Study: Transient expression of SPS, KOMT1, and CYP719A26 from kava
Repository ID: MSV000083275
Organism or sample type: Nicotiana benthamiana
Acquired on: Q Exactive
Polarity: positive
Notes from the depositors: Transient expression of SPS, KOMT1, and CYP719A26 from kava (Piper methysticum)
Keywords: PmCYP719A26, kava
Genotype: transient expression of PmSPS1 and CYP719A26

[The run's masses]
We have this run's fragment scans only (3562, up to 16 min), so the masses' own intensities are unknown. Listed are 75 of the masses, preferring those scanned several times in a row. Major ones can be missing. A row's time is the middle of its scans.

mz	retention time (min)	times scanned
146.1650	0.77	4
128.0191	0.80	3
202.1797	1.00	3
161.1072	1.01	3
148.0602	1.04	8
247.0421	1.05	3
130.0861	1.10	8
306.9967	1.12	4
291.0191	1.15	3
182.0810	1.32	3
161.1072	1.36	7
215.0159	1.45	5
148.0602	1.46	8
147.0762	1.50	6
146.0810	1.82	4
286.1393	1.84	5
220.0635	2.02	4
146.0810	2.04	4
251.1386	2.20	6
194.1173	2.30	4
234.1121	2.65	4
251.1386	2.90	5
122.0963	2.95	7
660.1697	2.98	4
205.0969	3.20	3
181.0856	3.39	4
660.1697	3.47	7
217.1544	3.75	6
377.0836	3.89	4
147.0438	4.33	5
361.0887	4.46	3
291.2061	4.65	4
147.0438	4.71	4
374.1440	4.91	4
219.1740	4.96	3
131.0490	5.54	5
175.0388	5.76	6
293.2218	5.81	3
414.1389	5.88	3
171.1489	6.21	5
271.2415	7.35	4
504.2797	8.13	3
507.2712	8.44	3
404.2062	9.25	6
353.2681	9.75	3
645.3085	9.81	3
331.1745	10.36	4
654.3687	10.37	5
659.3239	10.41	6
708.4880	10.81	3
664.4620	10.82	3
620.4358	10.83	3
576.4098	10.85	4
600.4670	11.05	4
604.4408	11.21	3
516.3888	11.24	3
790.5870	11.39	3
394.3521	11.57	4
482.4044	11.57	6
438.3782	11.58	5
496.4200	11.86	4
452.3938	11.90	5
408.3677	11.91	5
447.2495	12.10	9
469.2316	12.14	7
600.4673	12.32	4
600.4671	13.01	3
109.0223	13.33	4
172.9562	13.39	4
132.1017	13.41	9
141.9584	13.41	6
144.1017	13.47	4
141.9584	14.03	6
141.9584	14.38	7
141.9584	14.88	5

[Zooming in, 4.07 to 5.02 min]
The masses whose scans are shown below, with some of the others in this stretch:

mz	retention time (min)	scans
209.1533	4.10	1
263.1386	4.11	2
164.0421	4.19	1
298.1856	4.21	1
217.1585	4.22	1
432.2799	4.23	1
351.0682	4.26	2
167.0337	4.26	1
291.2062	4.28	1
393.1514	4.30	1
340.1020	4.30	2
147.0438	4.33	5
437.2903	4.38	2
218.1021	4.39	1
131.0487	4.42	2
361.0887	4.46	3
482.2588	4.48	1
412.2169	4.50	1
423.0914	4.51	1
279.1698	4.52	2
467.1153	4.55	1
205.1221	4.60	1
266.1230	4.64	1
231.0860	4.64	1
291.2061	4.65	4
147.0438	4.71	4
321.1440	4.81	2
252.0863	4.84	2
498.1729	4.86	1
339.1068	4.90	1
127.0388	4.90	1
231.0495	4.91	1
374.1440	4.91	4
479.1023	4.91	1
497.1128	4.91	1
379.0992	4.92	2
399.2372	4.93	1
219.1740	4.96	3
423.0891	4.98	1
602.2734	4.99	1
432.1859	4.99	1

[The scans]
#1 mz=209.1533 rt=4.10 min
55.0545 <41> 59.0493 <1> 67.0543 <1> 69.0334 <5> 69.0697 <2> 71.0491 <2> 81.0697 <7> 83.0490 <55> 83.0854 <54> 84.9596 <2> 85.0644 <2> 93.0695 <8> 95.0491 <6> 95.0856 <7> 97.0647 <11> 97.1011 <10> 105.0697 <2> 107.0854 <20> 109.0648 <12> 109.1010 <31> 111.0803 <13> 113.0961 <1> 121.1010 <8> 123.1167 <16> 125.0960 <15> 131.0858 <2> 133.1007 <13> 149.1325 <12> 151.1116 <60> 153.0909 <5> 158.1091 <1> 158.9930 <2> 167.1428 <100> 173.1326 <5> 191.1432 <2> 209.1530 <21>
The ion is C13H21O2+.
Annotated peaks:
209.1530: C13H21O2+ precursor
173.1326: C13H17+ (loss of 2 H2O)
167.1428: C11H19O+ (loss of C2H2O)
153.0909: C9H13O2+ (loss of C4H8)
151.1116: C10H15O+ (loss of C3H6O)
149.1325: C11H17+ (loss of C2H4O2)
133.1007: C10H13+ (loss of C3H8O2)
125.0960: C8H13O+ (loss of C5H8O)
123.1167: C9H15+ (loss of C4H6O2)
121.1010: C9H13+ (loss of C4H8O2)
111.0803: C7H11O+ (loss of C6H10O)
109.1010: C8H13+
109.0648: C7H9O+
107.0854: C8H11+
97.1011: C7H13+
97.0647: C6H9O+
95.0856: C7H11+
95.0491: C6H7O+
93.0695: C7H9+
83.0854: C6H11+
83.0490: C5H7O+
81.0697: C6H9+
69.0334: C4H5O+
55.0545: C4H7+

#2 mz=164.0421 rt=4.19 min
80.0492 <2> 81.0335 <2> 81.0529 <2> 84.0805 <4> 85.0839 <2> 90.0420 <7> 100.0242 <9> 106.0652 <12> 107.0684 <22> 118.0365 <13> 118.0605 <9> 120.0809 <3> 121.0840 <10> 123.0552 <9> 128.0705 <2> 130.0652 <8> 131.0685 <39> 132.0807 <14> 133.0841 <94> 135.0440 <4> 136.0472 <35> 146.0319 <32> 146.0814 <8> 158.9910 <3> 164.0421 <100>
The ion is C9H7O3+. The selected precursor is its M+1 isotope peak.

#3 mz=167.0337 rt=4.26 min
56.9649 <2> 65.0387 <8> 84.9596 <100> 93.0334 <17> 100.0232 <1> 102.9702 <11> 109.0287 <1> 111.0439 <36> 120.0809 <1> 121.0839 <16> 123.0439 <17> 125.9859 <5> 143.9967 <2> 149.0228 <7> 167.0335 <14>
The ion is C8H7O4+. Some main peaks are unassigned, so the spectrum may be mixed.

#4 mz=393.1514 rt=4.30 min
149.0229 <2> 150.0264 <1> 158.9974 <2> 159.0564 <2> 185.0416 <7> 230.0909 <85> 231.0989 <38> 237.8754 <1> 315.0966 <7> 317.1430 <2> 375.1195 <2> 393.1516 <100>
Likely formula C18H26O8 ([M+Na]+, ion C18H26NaO8+).
Annotated peaks:
393.1516: C18H26NaO8+ precursor
231.0989: C12H16NaO3+
230.0909: C12H15NaO3+•
185.0416: C6H10NaO5+

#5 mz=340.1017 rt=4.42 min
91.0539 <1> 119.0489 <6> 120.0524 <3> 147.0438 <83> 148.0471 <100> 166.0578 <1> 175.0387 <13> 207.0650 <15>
Ion formula probably C15H18NO8+. A better scan would help confirm this.
Annotated peaks:
207.0650: C11H11O4+
175.0387: C10H7O3+
147.0438: C9H7O2+
119.0489: C8H7O+

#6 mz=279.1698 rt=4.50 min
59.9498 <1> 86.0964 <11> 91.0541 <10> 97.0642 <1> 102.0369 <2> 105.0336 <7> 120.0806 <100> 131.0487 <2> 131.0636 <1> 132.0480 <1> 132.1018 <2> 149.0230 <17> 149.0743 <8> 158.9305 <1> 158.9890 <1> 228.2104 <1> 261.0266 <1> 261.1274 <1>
Likely formula C15H22N2O3 ([M+H]+, ion C15H23N2O3+).
Chance of each structure for C15H22N2O3 [M+H]+:
H-Leu-Phe-OH, CC(C)CC(N)C(=O)NC(Cc1ccccc1)C(=O)O 0.12
H-Phe-Leu-OH, CC(C)CC(NC(=O)C(N)Cc1ccccc1)C(=O)O 0.06
H-Ile-Phe, CCC(C)C(N)C(=O)NC(Cc1ccccc1)C(=O)O 0.05
Phenylalanylisoleucine, CCC(C)C(NC(=O)C(N)Cc1ccccc1)C(=O)O 0.03
something else 0.74
Annotated peaks:
149.0230: C8H5O3+
120.0806: C8H10N+
105.0336: C7H5O+
91.0541: C7H7+
86.0964: C5H12N+

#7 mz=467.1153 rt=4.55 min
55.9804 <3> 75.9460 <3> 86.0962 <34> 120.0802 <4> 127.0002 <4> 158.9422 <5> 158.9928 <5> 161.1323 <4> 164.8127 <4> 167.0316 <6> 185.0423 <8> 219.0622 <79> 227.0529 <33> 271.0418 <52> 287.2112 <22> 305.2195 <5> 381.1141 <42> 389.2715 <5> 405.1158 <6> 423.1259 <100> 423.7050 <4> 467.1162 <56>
Precursor loses CO2 to 423.1259, C3H2O3 to 381.1141. By mass alone: 86.0962 C5H12N+. No confident formula. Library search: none.

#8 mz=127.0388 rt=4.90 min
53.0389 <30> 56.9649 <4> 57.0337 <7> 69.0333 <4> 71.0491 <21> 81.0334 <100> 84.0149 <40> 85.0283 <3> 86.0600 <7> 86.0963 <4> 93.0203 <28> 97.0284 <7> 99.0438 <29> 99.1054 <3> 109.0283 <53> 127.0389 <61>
The ion is C6H7O3+. Possibly formed in the source.
Annotated peaks:
127.0389: C6H7O3+ precursor
109.0283: C6H5O2+ (loss of H2O)
99.0438: C5H7O2+ (loss of CO)
97.0284: C5H5O2+ (loss of CH2O)
81.0334: C5H5O+ (loss of CH2O2)
71.0491: C4H7O+ (loss of C2O2)
57.0337: C3H5O+ (loss of C3H2O2)
53.0389: C4H5+ (loss of C2H2O3)

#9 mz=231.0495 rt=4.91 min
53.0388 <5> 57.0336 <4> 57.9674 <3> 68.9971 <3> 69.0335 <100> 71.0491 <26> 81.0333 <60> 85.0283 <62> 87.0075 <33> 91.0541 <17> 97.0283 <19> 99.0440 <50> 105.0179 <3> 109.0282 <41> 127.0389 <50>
The ion is C9H11O7+.
Annotated peaks:
127.0389: C6H7O3+
109.0282: C6H5O2+
99.0440: C5H7O2+
97.0283: C5H5O2+
91.0541: C7H7+
87.0075: C3H3O3+
85.0283: C4H5O2+
81.0333: C5H5O+
71.0491: C4H7O+
69.0335: C4H5O+
57.0336: C3H5O+
53.0388: C4H5+

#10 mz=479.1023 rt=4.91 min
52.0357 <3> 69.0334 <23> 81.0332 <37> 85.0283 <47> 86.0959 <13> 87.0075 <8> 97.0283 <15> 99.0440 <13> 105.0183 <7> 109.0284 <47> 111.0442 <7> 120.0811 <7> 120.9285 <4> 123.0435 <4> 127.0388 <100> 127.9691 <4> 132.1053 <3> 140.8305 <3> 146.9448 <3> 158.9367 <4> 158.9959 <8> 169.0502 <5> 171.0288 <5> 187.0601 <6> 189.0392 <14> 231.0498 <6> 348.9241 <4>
By mass alone: 171.0288 C7H7O5+, 169.0502 C9H5N4+, 127.0388 C6H7O3+, 120.0811 C8H10N+, 111.0442 C6H7O2+, 109.0284 C6H5O2+, 105.0183 C3H5O4+, 99.0440 C5H7O2+, 97.0283 C5H5O2+, 87.0075 C3H3O3+, 86.0959 C5H12N+, 85.0283 C4H5O2+, 81.0332 C5H5O+, 69.0334 C4H5O+. No confident formula. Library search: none.

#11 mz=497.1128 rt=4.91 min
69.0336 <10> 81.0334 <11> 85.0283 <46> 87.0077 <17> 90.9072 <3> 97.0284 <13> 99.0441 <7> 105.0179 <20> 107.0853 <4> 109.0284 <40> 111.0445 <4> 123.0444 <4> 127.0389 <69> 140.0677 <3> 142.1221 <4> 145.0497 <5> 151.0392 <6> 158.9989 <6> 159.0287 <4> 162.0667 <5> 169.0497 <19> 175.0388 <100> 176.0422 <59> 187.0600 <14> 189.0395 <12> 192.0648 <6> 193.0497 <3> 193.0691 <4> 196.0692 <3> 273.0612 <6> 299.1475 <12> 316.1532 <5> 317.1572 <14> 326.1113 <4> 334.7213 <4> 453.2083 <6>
Ion formula probably C18H25O16+.
Annotated peaks:
189.0395: C7H9O6+
187.0600: C8H11O5+
175.0388: C10H7O3+
169.0497: C8H9O4+
151.0392: C8H7O3+
145.0497: C6H9O4+
127.0389: C6H7O3+
109.0284: C6H5O2+
107.0853: C8H11+
105.0179: C3H5O4+
99.0441: C5H7O2+
97.0284: C5H5O2+
87.0077: C3H3O3+
85.0283: C4H5O2+
81.0334: C5H5O+
69.0336: C4H5O+

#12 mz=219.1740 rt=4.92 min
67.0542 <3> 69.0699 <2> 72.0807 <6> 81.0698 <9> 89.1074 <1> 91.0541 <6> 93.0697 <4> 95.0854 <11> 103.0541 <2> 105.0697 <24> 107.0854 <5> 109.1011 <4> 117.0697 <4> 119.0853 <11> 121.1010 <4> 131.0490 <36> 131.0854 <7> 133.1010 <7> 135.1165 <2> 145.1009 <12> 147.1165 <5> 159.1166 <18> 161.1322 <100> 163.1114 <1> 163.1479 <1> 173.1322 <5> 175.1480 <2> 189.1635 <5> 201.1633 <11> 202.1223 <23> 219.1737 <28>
The ion is C15H23O+.
Annotated peaks:
219.1737: C15H23O+ precursor
201.1633: C15H21+ (loss of H2O)
189.1635: C14H21+ (loss of CH2O)
173.1322: C13H17+ (loss of C2H6O)
161.1322: C12H17+ (loss of C3H6O)
159.1166: C12H15+ (loss of C3H8O)
147.1165: C11H15+ (loss of C4H8O)
145.1009: C11H13+ (loss of C4H10O)
133.1010: C10H13+ (loss of C5H10O)
131.0854: C10H11+ (loss of C5H12O)
119.0853: C9H11+
107.0854: C8H11+
105.0697: C8H9+
95.0854: C7H11+
93.0697: C7H9+
91.0541: C7H7+
81.0698: C6H9+

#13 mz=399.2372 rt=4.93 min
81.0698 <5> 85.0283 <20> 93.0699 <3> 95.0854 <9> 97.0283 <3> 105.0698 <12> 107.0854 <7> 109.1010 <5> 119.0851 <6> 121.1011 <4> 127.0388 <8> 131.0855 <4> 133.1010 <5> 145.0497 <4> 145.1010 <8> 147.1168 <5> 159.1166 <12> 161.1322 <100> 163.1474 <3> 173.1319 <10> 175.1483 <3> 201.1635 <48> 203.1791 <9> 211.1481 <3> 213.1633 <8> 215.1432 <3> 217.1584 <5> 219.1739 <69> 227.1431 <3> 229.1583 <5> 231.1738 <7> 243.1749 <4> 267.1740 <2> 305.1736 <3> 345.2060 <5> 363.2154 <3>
The ion is C21H35O7+.
Annotated peaks:
345.2060: C21H29O4+ (loss of 3 H2O)
231.1738: C16H23O+
219.1739: C15H23O+
217.1584: C15H21O+
213.1633: C16H21+
203.1791: C15H23+
201.1635: C15H21+
173.1319: C13H17+
161.1322: C12H17+
159.1166: C12H15+
147.1168: C11H15+
145.1010: C11H13+
145.0497: C6H9O4+
133.1010: C10H13+
131.0855: C10H11+
127.0388: C6H7O3+
119.0851: C9H11+
109.1010: C8H13+
107.0854: C8H11+
105.0698: C8H9+
95.0854: C7H11+
85.0283: C4H5O2+
81.0698: C6H9+

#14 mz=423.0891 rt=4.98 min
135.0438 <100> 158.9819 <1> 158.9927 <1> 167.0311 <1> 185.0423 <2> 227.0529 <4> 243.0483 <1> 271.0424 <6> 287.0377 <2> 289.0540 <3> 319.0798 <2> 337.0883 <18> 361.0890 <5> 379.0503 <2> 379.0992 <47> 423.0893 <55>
Likely formula C17H20O11 ([M+Na]+, ion C17H20NaO11+).
Chance of each structure for C17H20O11 [M+Na]+:
O=C(O)CC(=O)OCC1OC(OCc2ccc3c(c2)OCO3)C(O)C(O)C1O (in silico) 0.18
something else 0.82
Annotated peaks:
423.0893: C17H20NaO11+ precursor
379.0992: C16H20NaO9+ (loss of CO2)
361.0890: C16H18NaO8+ (loss of CH2O3)
337.0883: C14H18NaO8+ (loss of C3H2O3)
271.0424: C9H12NaO8+
227.0529: C8H12NaO6+
135.0438: C8H7O2+

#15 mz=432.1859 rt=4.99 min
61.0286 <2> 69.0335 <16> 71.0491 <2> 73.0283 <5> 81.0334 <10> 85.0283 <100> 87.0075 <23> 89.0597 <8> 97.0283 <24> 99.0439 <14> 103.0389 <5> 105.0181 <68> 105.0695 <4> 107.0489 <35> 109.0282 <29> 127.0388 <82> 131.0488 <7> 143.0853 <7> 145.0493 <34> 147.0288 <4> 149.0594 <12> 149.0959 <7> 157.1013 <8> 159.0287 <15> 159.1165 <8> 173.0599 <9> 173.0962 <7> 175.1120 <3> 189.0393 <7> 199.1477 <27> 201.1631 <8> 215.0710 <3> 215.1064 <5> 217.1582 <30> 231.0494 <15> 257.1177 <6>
Level 3: C19H26O10 | [M+NH4]+ | Cc1cc(OC2OC(COC(=O)CC(=O)O)C(O)C(O)C2O)c(C(C)C)cc1O or isomer.
Annotated peaks:
231.0494: C9H11O7+
189.0393: C7H9O6+
159.0287: C6H7O5+
149.0959: C10H13O+
149.0594: C9H9O2+
147.0288: C5H7O5+
145.0493: C6H9O4+
127.0388: C6H7O3+
109.0282: C6H5O2+
105.0181: C3H5O4+
103.0389: C4H7O3+
99.0439: C5H7O2+
97.0283: C5H5O2+
89.0597: C4H9O2+
87.0075: C3H3O3+
85.0283: C4H5O2+
81.0334: C5H5O+
73.0283: C3H5O2+
71.0491: C4H7O+
69.0335: C4H5O+
61.0286: C2H5O2+

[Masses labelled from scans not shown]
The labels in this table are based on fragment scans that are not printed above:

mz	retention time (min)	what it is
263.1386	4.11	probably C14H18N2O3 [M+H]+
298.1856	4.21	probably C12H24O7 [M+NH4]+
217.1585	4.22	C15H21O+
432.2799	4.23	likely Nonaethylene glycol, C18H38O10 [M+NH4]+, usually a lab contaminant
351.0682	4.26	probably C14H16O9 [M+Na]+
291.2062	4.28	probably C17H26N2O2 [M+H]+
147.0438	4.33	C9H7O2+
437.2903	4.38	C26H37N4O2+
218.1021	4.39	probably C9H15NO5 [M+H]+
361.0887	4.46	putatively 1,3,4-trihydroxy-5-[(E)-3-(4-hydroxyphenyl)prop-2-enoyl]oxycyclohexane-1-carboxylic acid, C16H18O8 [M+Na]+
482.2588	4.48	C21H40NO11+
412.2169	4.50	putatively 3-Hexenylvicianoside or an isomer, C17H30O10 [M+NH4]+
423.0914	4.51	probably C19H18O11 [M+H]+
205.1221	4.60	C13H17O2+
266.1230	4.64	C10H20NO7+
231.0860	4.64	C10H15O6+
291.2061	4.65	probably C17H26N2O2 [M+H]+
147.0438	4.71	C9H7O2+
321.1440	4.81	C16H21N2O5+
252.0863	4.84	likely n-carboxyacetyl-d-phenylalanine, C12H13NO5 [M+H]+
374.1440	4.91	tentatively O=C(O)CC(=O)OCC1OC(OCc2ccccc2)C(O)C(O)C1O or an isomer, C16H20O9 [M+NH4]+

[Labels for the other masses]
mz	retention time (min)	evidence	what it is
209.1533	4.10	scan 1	C13H21O2+
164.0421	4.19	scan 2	perhaps an isotope peak of C9H7O3+
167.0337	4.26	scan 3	probably C8H7O4+ (the spectrum may be mixed)
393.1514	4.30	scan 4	probably C18H26O8 [M+Na]+
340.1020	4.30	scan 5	tentatively C15H18NO8+
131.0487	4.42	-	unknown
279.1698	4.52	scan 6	probably C15H22N2O3 [M+H]+
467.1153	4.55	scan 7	unknown
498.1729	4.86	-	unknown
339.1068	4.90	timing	probably [M+H-H2O]+ of the molecule that gives 374.1440 (tentatively O=C(O)CC(=O)OCC1OC(OCc2ccccc2)C(O)C(O)C1O or an isomer)
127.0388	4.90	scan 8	C6H7O3+
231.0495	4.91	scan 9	C9H11O7+
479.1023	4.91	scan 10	unknown
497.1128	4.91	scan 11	tentatively C18H25O16+
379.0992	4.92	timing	probably [M+Na]+ of the molecule that gives 374.1440 (tentatively O=C(O)CC(=O)OCC1OC(OCc2ccccc2)C(O)C(O)C1O or an isomer)
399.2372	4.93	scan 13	C21H35O7+
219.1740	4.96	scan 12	C15H23O+
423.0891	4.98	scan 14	probably C17H20O11 [M+Na]+
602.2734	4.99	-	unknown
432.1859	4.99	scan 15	tentatively Cc1cc(OC2OC(COC(=O)CC(=O)O)C(O)C(O)C2O)c(C(C)C)cc1O or an isomer, C19H26O10 [M+NH4]+

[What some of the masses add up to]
- At 4.91 min, 3 masses probably come from one molecule, tentatively O=C(O)CC(=O)OCC1OC(OCc2ccccc2)C(O)C(O)C1O or an isomer (C16H20O9): 374.1440 [M+NH4]+, 379.0992 [M+Na]+ and 339.1068 [M+H-H2O]+.